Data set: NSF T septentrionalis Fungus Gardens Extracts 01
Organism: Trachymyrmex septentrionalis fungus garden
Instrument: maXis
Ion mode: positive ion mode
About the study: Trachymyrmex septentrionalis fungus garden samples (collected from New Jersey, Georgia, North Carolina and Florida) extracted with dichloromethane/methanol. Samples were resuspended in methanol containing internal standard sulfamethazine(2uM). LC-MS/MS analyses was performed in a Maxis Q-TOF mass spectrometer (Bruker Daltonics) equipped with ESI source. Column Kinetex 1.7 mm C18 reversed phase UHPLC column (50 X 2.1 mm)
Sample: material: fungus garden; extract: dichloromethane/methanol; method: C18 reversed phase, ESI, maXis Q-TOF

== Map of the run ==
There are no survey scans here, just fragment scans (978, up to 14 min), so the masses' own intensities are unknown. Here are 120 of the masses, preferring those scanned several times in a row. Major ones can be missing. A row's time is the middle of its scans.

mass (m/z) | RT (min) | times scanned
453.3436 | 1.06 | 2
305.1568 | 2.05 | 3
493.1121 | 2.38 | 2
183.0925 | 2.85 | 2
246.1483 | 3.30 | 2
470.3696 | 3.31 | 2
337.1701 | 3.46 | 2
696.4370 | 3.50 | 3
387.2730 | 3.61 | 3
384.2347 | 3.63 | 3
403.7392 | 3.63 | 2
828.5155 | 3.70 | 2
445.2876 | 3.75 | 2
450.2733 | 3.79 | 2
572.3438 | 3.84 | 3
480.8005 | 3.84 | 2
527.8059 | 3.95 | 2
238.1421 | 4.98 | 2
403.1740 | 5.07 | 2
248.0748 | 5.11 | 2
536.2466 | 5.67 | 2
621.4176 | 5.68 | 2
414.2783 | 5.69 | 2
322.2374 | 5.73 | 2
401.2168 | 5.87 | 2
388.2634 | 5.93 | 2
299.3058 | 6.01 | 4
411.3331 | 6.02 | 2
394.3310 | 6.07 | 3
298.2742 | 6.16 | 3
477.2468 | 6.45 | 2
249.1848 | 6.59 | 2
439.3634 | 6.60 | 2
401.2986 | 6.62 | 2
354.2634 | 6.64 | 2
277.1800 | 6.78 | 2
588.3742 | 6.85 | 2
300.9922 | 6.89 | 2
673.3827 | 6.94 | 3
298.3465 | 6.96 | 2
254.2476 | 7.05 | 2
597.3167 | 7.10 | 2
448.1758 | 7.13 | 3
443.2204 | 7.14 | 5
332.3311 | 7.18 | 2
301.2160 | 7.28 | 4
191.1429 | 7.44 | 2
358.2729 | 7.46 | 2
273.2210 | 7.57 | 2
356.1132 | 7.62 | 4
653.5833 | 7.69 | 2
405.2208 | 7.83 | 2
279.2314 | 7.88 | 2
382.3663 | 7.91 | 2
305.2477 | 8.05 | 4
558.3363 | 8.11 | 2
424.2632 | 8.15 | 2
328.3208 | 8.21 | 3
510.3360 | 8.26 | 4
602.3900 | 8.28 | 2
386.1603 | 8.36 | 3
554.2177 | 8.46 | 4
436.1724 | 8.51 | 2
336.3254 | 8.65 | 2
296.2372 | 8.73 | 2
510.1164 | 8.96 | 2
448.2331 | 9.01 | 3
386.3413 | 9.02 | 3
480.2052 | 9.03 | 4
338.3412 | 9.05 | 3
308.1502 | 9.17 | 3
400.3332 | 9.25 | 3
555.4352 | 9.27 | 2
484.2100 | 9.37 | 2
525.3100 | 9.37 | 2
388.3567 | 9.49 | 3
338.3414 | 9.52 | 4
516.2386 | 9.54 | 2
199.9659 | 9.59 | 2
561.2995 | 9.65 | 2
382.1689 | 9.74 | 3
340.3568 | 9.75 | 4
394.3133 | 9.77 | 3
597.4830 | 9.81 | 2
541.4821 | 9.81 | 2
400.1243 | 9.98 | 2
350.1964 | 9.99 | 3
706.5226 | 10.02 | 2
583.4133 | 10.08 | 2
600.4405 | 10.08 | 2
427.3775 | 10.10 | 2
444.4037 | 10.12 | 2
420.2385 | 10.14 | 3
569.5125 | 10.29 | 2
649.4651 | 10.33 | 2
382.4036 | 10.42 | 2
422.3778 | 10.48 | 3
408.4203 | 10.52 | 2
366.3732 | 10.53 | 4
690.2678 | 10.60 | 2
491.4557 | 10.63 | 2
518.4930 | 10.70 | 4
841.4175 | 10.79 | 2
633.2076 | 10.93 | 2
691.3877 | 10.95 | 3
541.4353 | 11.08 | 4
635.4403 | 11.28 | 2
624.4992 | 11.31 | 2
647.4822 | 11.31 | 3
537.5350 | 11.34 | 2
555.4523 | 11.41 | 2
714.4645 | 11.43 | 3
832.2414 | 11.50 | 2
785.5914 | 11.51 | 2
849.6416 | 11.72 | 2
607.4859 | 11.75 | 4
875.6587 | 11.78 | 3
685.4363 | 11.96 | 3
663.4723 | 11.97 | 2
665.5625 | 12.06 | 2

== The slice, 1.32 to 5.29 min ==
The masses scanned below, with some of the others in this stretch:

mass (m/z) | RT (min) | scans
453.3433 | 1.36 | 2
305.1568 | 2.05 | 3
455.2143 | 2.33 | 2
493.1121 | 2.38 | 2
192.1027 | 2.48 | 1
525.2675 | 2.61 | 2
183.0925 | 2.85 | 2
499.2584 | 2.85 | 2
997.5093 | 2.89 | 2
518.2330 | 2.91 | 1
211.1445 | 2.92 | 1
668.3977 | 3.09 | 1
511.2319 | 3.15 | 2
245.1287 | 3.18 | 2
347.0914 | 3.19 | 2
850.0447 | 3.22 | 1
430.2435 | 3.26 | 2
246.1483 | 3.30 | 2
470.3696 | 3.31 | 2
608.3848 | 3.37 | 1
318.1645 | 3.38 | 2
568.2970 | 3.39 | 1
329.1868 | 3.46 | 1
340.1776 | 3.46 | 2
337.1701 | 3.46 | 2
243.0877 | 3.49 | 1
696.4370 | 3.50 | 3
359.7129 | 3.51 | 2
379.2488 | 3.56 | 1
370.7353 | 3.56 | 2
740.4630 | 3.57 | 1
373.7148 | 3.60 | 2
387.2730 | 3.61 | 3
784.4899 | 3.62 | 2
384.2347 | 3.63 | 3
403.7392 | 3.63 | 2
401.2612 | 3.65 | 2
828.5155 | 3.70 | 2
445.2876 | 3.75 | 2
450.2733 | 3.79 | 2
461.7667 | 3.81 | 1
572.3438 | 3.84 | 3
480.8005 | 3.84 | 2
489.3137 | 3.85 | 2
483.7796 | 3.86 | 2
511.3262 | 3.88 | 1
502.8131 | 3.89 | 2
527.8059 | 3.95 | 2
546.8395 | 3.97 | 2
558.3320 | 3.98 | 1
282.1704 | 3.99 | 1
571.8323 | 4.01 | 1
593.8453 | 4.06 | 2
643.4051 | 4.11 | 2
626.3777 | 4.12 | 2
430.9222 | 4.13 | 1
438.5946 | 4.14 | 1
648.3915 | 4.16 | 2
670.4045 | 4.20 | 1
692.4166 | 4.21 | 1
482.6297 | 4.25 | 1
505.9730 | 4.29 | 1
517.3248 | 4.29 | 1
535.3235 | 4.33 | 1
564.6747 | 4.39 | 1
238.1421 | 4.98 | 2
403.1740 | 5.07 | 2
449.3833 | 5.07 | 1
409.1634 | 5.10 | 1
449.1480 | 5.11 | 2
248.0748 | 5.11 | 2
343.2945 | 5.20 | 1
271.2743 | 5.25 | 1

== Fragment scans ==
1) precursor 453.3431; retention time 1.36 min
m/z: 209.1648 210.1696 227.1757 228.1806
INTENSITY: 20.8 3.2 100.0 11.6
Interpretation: Best ion formula, uncertain: C24H45N4O4+.
Fragment ions: m/z 209.1648 C12H21N2O+; m/z 227.1757 C12H23N2O2+

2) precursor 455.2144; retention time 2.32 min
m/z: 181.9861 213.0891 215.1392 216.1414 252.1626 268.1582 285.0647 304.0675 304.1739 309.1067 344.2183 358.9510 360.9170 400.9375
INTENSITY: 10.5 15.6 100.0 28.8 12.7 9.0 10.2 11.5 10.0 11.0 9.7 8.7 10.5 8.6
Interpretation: C20H31N4O8+; most likely C20H30N4O8 as [M+H]+. No structure assigned. A better scan would help confirm this.
Possible structures (probability): CC(C)C(NC(=O)C1CCCN1C(=O)C(CCC(=O)O)NC(=O)C1CCC(=O)N1)C(=O)O as [M+H]+ (in silico) 0.16; CC(C)C(NC(=O)C1CCCN1C(=O)C(CCC(=O)O)NC(=O)C(N)CCC(=O)O)C(=O)O as [M+H-H2O]+ (in silico) 0.03; something else 0.81
Fragment ions: m/z 213.0891 C12H11N3O+•; m/z 215.1392 C10H19N2O3+; m/z 252.1626 C17H20N2+•; m/z 309.1067 C14H17N2O6+ (loss of C6H14N2O2)

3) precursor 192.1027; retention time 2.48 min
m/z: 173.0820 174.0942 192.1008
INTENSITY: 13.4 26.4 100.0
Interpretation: Best ion formula, uncertain: C11H14NO2+. A better scan would help confirm this.

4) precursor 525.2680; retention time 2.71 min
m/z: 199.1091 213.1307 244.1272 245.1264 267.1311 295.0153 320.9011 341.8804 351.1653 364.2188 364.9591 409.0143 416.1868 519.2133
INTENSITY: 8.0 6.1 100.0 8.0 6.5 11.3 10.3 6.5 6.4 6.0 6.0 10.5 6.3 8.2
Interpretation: C23H37N6O8+; most likely C23H36N6O8 as [M+H]+. No structure assigned. A better scan would help confirm this.
Fragment ions: m/z 244.1272 C8H16N6O3+•; m/z 351.1653 C16H23N4O5+ (loss of C7H14N2O3); m/z 364.2188 C14H30N5O6+ (loss of C9H7NO2)

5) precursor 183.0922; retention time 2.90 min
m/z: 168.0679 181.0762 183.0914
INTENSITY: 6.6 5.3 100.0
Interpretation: C12H11N2+; most likely C12H10N2 as [M+H]+. No structure assigned. A better scan would help confirm this.
Possible structures for C12H10N2 [M+H]+ (probability): 2-[(E)-2-pyridin-2-ylethenyl]pyridine, C(=Cc1ccccn1)c1ccccn1 0.07; Harman, Cc1nccc2c1[nH]c1ccccc12 0.05; something else 0.88
Fragment ions: m/z 168.0679 C11H8N2+•; m/z 183.0914 C12H11N2+ precursor

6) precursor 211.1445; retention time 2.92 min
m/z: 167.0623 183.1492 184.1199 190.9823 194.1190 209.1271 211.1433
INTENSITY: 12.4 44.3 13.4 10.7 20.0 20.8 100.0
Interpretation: Best ion formula, uncertain: C11H19N2O2+.

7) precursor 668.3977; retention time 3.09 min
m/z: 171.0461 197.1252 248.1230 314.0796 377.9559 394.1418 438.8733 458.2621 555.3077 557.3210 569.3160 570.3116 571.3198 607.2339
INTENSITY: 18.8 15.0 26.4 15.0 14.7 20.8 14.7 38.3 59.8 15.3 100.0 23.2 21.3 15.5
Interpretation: Best ion formula, uncertain: C31H54N7O9+. A better scan would help confirm this.
Possible structures for C31H53N7O9 [M+H]+ (probability): CCC(C)C(N)C(=O)N1CCCC1C(=O)N1CCCC1C(=O)NC(CC(C)C)C(=O)NC(C(=O)NC(CCC(N)=O)C(=O)O)C(C)O 0.15; something else 0.85
Fragment ions: m/z 197.1252 C5H17N4O4+; m/z 248.1230 C9H18N3O5+; m/z 557.3210 C29H43N5O6+•; m/z 569.3160 C27H45N4O9+ (loss of C4H9N3); m/z 570.3116 C26H44N5O9+ (loss of C5H10N2)

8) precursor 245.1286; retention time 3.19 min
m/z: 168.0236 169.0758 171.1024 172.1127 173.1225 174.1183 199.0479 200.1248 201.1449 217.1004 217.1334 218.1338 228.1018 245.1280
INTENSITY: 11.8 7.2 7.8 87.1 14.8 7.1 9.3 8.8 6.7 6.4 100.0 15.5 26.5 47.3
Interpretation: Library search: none. Formula candidates: C14H17N2O2+, score 0.98. If C14H17N2O2+: assigned product ions: 228.1018 C14H14NO2+, 217.1334 C13H17N2O+, 172.1127 C12H14N+, 169.0758 C11H9N2+. Losses from the precursor: NH3 to 228.1018, CO to 217.1334.

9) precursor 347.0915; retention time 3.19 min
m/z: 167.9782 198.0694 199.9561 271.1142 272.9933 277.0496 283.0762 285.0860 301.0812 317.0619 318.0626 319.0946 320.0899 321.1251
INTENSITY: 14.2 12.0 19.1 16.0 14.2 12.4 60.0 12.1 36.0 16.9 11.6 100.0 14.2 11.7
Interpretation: Best ion formula, uncertain: C21H15O5+.

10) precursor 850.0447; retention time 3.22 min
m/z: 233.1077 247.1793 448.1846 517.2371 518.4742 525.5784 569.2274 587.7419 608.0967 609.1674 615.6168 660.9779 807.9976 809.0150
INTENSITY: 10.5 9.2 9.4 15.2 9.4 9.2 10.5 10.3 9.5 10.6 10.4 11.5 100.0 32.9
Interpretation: Best ion formula, uncertain: C36H25KN7O10S3+.
Fragment ions: m/z 233.1077 C16H13N2+; m/z 609.1674 C35H25N6O3S+; m/z 807.9976 C33H19KN7O10S3+ (loss of C3H6); m/z 809.0150 C34H22KN6O10S3+ (loss of C2H3N)

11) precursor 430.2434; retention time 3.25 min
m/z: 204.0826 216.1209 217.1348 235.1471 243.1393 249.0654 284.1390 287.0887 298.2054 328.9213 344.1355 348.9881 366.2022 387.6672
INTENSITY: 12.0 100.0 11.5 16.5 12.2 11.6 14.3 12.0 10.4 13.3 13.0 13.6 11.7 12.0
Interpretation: Best ion formula, uncertain: C21H36NO8+. A better scan would help confirm this.

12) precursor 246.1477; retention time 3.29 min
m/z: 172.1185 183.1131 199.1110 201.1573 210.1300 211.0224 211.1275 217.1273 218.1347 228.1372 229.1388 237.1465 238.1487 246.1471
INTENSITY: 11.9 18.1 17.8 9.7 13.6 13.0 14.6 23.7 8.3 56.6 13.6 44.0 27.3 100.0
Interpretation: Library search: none. Formula: undetermined. Losses from the precursor: H2O to 228.1372.

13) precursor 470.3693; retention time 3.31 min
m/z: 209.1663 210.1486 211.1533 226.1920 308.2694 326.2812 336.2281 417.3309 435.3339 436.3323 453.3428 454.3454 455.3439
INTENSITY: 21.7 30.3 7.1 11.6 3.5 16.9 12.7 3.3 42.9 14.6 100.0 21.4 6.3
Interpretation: C24H48N5O4+; most likely C24H44N4O4 as [M+NH4]+. No structure assigned. Likely class: Lactams.
Possible structures for C24H44N4O4 [M+NH4]+ (probability): O=C1CCCCC(=O)NCCCCCCNC(=O)CCCCC(=O)NCCCCCCN1 0.45; O=C1CCCCCNC(=O)CCCCCNC(=O)CCCCCNC(=O)CCCCCN1 0.05; something else 0.50
Fragment ions: m/z 210.1486 C12H20NO2+; m/z 226.1920 C12H24N3O+; m/z 336.2281 C20H32O4+•; m/z 435.3339 C24H43N4O3+ (loss of H2O + NH3); m/z 453.3428 C24H45N4O4+ (loss of NH3)

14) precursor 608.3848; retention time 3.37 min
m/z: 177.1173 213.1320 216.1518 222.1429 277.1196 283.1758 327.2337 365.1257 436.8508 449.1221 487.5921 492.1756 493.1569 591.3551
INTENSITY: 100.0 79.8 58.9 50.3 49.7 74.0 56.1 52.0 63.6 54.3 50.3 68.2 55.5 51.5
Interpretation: Best ion formula, uncertain: C26H58NO14+. A better scan would help confirm this. Some main peaks are unassigned, so the spectrum may be mixed.

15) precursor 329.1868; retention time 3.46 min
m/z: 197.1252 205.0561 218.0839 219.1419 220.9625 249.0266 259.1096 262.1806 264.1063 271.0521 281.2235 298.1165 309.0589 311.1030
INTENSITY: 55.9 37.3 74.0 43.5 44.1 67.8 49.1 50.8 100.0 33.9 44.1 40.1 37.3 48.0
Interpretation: Best ion formula, uncertain: C19H25N2O3+. A better scan would help confirm this. Some main peaks are unassigned, so the spectrum may be mixed.

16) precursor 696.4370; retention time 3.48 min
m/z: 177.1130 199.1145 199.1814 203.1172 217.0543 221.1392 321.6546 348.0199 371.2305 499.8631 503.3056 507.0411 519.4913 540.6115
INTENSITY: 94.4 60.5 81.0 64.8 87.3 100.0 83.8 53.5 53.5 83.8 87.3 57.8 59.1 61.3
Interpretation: Best ion formula, uncertain: C30H66NO16+. Some main peaks are unassigned, so the spectrum may be mixed.

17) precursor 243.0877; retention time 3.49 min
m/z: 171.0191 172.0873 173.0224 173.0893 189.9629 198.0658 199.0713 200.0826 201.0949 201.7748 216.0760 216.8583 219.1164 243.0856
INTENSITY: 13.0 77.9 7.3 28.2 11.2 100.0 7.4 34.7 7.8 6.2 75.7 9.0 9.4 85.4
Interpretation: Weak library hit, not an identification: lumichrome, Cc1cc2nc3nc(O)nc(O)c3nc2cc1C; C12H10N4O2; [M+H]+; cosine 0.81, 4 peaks. Formula candidates: C12H11N4O2+, score 0.82. The first would be C12H10N4O2 as [M+H]+. If C12H11N4O2+: peaks explained: 216.0760 C11H10N3O2+, 200.0826 C11H10N3O+, 198.0658 C11H8N3O+, 172.0873 C10H10N3+. Losses from the precursor: HCN to 216.0760, HNCO to 200.0826, CH3NO to 198.0658.

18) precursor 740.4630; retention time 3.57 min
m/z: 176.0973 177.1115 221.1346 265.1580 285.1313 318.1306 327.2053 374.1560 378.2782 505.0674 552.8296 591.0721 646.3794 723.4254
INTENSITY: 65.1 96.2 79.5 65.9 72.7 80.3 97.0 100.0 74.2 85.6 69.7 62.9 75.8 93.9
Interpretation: Best ion formula, uncertain: C32H70NO17+. A better scan would help confirm this.

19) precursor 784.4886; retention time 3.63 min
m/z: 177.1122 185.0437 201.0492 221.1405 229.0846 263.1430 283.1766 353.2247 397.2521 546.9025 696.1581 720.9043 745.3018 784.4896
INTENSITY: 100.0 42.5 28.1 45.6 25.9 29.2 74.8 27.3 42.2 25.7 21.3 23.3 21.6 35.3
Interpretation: Best ion formula, uncertain: C34H74NO18+.

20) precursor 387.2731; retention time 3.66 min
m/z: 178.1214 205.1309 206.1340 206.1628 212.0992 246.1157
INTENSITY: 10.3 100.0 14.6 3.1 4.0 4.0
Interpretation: Best ion formula, uncertain: C20H36N4NaO2+. A better scan would help confirm this.
Fragment ions: m/z 178.1214 C9H14N4+•; m/z 205.1309 C10H18N2NaO+ (loss of C10H18N2O)

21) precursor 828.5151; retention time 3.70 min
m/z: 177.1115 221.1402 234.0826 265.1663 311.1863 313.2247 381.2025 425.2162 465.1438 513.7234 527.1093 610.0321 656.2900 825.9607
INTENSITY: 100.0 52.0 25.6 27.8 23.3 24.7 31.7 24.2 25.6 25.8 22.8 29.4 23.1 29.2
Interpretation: Best ion formula, uncertain: C36H78NO19+.

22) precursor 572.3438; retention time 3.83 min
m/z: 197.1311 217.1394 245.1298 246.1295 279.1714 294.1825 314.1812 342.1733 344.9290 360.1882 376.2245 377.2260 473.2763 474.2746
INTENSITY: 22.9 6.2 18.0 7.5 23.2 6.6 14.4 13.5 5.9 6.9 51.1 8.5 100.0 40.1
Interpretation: [M+H]+ of C30H45N5O6; a weak lead is CC(C)CC(NC(=O)C(Cc1ccccc1)NC(=O)C1CCCN1C(=O)C1CCCN1C(=O)C(N)C(C)C)C(=O)O or something close to it. Likely class: Polypeptides. A better scan would help confirm this.
Fragment ions: m/z 279.1714 C15H23N2O3+; m/z 314.1812 C13H24N5O4+; m/z 360.1882 C14H26N5O6+; m/z 473.2763 C25H37N4O5+ (loss of C5H9NO); m/z 474.2746 C29H36N3O3+

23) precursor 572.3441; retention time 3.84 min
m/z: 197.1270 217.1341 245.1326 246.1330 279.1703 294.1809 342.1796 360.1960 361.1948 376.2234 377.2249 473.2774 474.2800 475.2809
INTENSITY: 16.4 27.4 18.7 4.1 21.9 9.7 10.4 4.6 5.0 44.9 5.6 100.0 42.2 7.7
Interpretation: Best ion formula, uncertain: C30H46N5O6+. A better scan would help confirm this.
Fragment ions: m/z 197.1270 C8H15N5O+•; m/z 217.1341 C13H17N2O+; m/z 245.1326 C19H17+; m/z 279.1703 C15H23N2O3+; m/z 294.1809 C15H24N3O3+; m/z 342.1796 C19H24N3O3+; m/z 376.2234 C20H30N3O4+ (loss of C10H16N2O2)

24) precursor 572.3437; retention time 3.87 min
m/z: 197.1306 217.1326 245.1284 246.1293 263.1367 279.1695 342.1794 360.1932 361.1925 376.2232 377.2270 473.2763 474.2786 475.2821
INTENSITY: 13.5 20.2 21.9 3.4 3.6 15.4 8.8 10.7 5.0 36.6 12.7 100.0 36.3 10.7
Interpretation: Best ion formula, uncertain: C30H46N5O6+. A better scan would help confirm this.
Fragment ions: m/z 217.1326 C13H17N2O+; m/z 245.1284 C14H17N2O2+; m/z 279.1695 C15H23N2O3+; m/z 342.1794 C19H24N3O3+; m/z 376.2232 C20H30N3O4+ (loss of C10H16N2O2); m/z 473.2763 C25H37N4O5+ (loss of C5H9NO)

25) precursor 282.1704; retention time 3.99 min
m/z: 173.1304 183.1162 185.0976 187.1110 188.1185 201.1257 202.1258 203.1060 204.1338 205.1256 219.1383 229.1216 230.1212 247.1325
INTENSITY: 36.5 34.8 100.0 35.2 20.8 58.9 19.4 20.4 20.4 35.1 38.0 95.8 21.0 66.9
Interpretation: C15H24NO4+; most likely C15H20O4 as [M+NH4]+. No structure assigned.

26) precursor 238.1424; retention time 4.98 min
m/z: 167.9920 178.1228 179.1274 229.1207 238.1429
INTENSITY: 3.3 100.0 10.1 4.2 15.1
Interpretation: Best ion formula, uncertain: C13H20NO3+. A better scan would help confirm this.
Fragment ions: m/z 178.1228 C11H16NO+ (loss of C2H4O2); m/z 238.1429 C13H20NO3+ precursor

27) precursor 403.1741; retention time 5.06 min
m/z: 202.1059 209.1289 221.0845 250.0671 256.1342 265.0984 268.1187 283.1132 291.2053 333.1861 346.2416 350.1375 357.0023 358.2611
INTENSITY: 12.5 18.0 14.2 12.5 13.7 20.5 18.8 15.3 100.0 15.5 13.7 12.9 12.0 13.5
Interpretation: Best ion formula, uncertain: C22H27O7+. Another ion of the same compound would help confirm this. Some main peaks are unassigned, so the spectrum may be mixed.

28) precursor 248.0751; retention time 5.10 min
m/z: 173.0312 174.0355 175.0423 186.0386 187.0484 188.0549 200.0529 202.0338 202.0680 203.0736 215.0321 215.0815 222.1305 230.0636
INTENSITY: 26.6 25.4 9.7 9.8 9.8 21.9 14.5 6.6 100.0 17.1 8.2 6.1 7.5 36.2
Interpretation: C13H14NO2S+; most likely C13H13NO2S as [M+H]+. No structure assigned. A better scan would help confirm this.
Possible structures for C13H13NO2S [M+H]+ (probability): 2-(4-methylquinolin-2-yl)sulfanylpropanoic acid, Cc1cc(SC(C)C(=O)O)nc2ccccc12 0.20; something else 0.80
Fragment ions: m/z 200.0529 C12H10NS+ (loss of CH4O2); m/z 202.0680 C12H12NS+ (loss of CH2O2); m/z 230.0636 C13H12NOS+ (loss of H2O)

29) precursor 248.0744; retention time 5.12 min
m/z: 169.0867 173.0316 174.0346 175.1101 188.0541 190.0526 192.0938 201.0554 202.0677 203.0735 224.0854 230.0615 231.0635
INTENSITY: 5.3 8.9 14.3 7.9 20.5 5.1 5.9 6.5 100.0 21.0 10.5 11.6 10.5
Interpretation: C13H14NO2S+; most likely C13H13NO2S as [M+H]+. No structure assigned. A better scan would help confirm this.
Possible structures for C13H13NO2S [M+H]+ (probability): 2-(4-methylquinolin-2-yl)sulfanylpropanoic acid, Cc1cc(SC(C)C(=O)O)nc2ccccc12 0.20; something else 0.80
Fragment ions: m/z 202.0677 C12H12NS+ (loss of CH2O2)

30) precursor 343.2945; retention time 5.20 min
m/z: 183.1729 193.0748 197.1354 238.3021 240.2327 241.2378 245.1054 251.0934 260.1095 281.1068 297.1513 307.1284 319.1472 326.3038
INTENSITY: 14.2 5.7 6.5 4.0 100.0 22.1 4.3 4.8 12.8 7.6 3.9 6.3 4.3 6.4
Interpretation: Ion formula C19H39N2O3+; adduct and structure open. Likely class: Carboxylic acids and derivatives. A better scan would help confirm this.
Fragment ions: m/z 240.2327 C15H30NO+ (loss of C4H9NO2)

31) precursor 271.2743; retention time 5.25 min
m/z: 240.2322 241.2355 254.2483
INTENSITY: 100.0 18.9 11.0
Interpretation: C16H35N2O+; most likely C16H34N2O as [M+H]+. No structure assigned.
Fragment ions: m/z 240.2322 C15H30NO+ (loss of CH5N); m/z 254.2483 C16H32NO+ (loss of NH3)

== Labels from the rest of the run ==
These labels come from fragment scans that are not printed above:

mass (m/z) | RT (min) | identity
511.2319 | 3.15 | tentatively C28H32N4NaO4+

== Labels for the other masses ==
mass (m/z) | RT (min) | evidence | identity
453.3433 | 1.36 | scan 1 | tentatively C24H45N4O4+
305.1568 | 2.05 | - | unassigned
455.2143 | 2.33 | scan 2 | probably C20H30N4O8 [M+H]+
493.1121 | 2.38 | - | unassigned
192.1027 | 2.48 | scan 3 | tentatively C11H14NO2+
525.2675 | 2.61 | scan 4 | probably C23H36N6O8 [M+H]+
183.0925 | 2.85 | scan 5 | probably C12H10N2 [M+H]+
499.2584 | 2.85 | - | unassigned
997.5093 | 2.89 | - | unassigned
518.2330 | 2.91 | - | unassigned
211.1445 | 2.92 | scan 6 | tentatively C11H19N2O2+
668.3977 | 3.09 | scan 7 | tentatively C31H54N7O9+
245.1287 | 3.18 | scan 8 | unassigned
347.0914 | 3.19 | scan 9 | tentatively C21H15O5+
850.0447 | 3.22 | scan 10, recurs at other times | tentatively C36H25KN7O10S3+ (perhaps background, or a peak's tail)
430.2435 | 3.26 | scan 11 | tentatively C21H36NO8+
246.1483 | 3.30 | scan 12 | unassigned
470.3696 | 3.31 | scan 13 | probably C24H44N4O4 [M+NH4]+
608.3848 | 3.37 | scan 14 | tentatively C26H58NO14+ (the spectrum may be mixed), in a PEG-type series, so probably a contaminant
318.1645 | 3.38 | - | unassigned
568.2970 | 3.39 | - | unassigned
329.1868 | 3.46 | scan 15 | tentatively C19H25N2O3+ (the spectrum may be mixed)
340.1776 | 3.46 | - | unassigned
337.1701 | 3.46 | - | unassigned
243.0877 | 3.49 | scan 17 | unassigned
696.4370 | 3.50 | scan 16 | tentatively C30H66NO16+ (the spectrum may be mixed), in a PEG-type series, so probably a contaminant
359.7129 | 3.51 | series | likely a PEG-type polymer or detergent, one of a series with steps of C2H4O
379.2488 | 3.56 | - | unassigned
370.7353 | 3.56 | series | likely a PEG-type polymer or detergent, one of a series with steps of C2H4O
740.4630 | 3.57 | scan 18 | tentatively C32H70NO17+, in a PEG-type series, so probably a contaminant
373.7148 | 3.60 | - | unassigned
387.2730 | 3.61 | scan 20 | tentatively C20H36N4NaO2+
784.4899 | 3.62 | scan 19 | tentatively C34H74NO18+, in a PEG-type series, so probably a contaminant
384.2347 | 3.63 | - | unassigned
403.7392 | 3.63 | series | likely a PEG-type polymer or detergent, one of a series with steps of C2H4O
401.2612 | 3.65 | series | likely a PEG-type polymer or detergent, one of a series with steps of C2H4O
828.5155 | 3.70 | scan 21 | tentatively C36H78NO19+, in a PEG-type series, so probably a contaminant
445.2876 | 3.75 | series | likely a PEG-type polymer or detergent, one of a series with steps of C2H4O
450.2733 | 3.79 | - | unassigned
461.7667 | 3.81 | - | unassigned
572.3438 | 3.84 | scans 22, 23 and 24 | tentatively CC(C)CC(NC(=O)C(Cc1ccccc1)NC(=O)C1CCCN1C(=O)C1CCCN1C(=O)C(N)C(C)C)C(=O)O or an isomer, C30H45N5O6 [M+H]+
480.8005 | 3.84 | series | likely a PEG-type polymer or detergent, one of a series with steps of C2H4O
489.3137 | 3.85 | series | likely a PEG-type polymer or detergent, one of a series with steps of C2H4O
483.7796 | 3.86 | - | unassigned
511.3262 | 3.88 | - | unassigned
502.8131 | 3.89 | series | likely a PEG-type polymer or detergent, one of a series with steps of C2H4O
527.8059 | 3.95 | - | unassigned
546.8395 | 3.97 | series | likely a PEG-type polymer or detergent, one of a series with steps of C2H4O
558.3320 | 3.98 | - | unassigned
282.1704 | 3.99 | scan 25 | probably C15H20O4 [M+NH4]+
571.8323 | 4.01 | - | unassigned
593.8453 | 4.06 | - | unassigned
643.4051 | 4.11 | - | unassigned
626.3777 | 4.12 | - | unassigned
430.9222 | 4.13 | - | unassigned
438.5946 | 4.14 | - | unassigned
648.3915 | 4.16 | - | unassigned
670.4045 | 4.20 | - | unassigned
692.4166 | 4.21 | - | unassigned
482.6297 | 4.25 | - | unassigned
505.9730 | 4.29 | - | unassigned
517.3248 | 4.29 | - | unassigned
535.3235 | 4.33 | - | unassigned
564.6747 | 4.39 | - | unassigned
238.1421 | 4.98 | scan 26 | tentatively C13H20NO3+
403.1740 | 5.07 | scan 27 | tentatively C22H27O7+ (the spectrum may be mixed)
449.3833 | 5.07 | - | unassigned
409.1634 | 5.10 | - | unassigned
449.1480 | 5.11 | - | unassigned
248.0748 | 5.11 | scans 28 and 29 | probably C13H13NO2S [M+H]+
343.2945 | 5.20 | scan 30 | probably C19H39N2O3+
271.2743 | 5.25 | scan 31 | probably C16H34N2O [M+H]+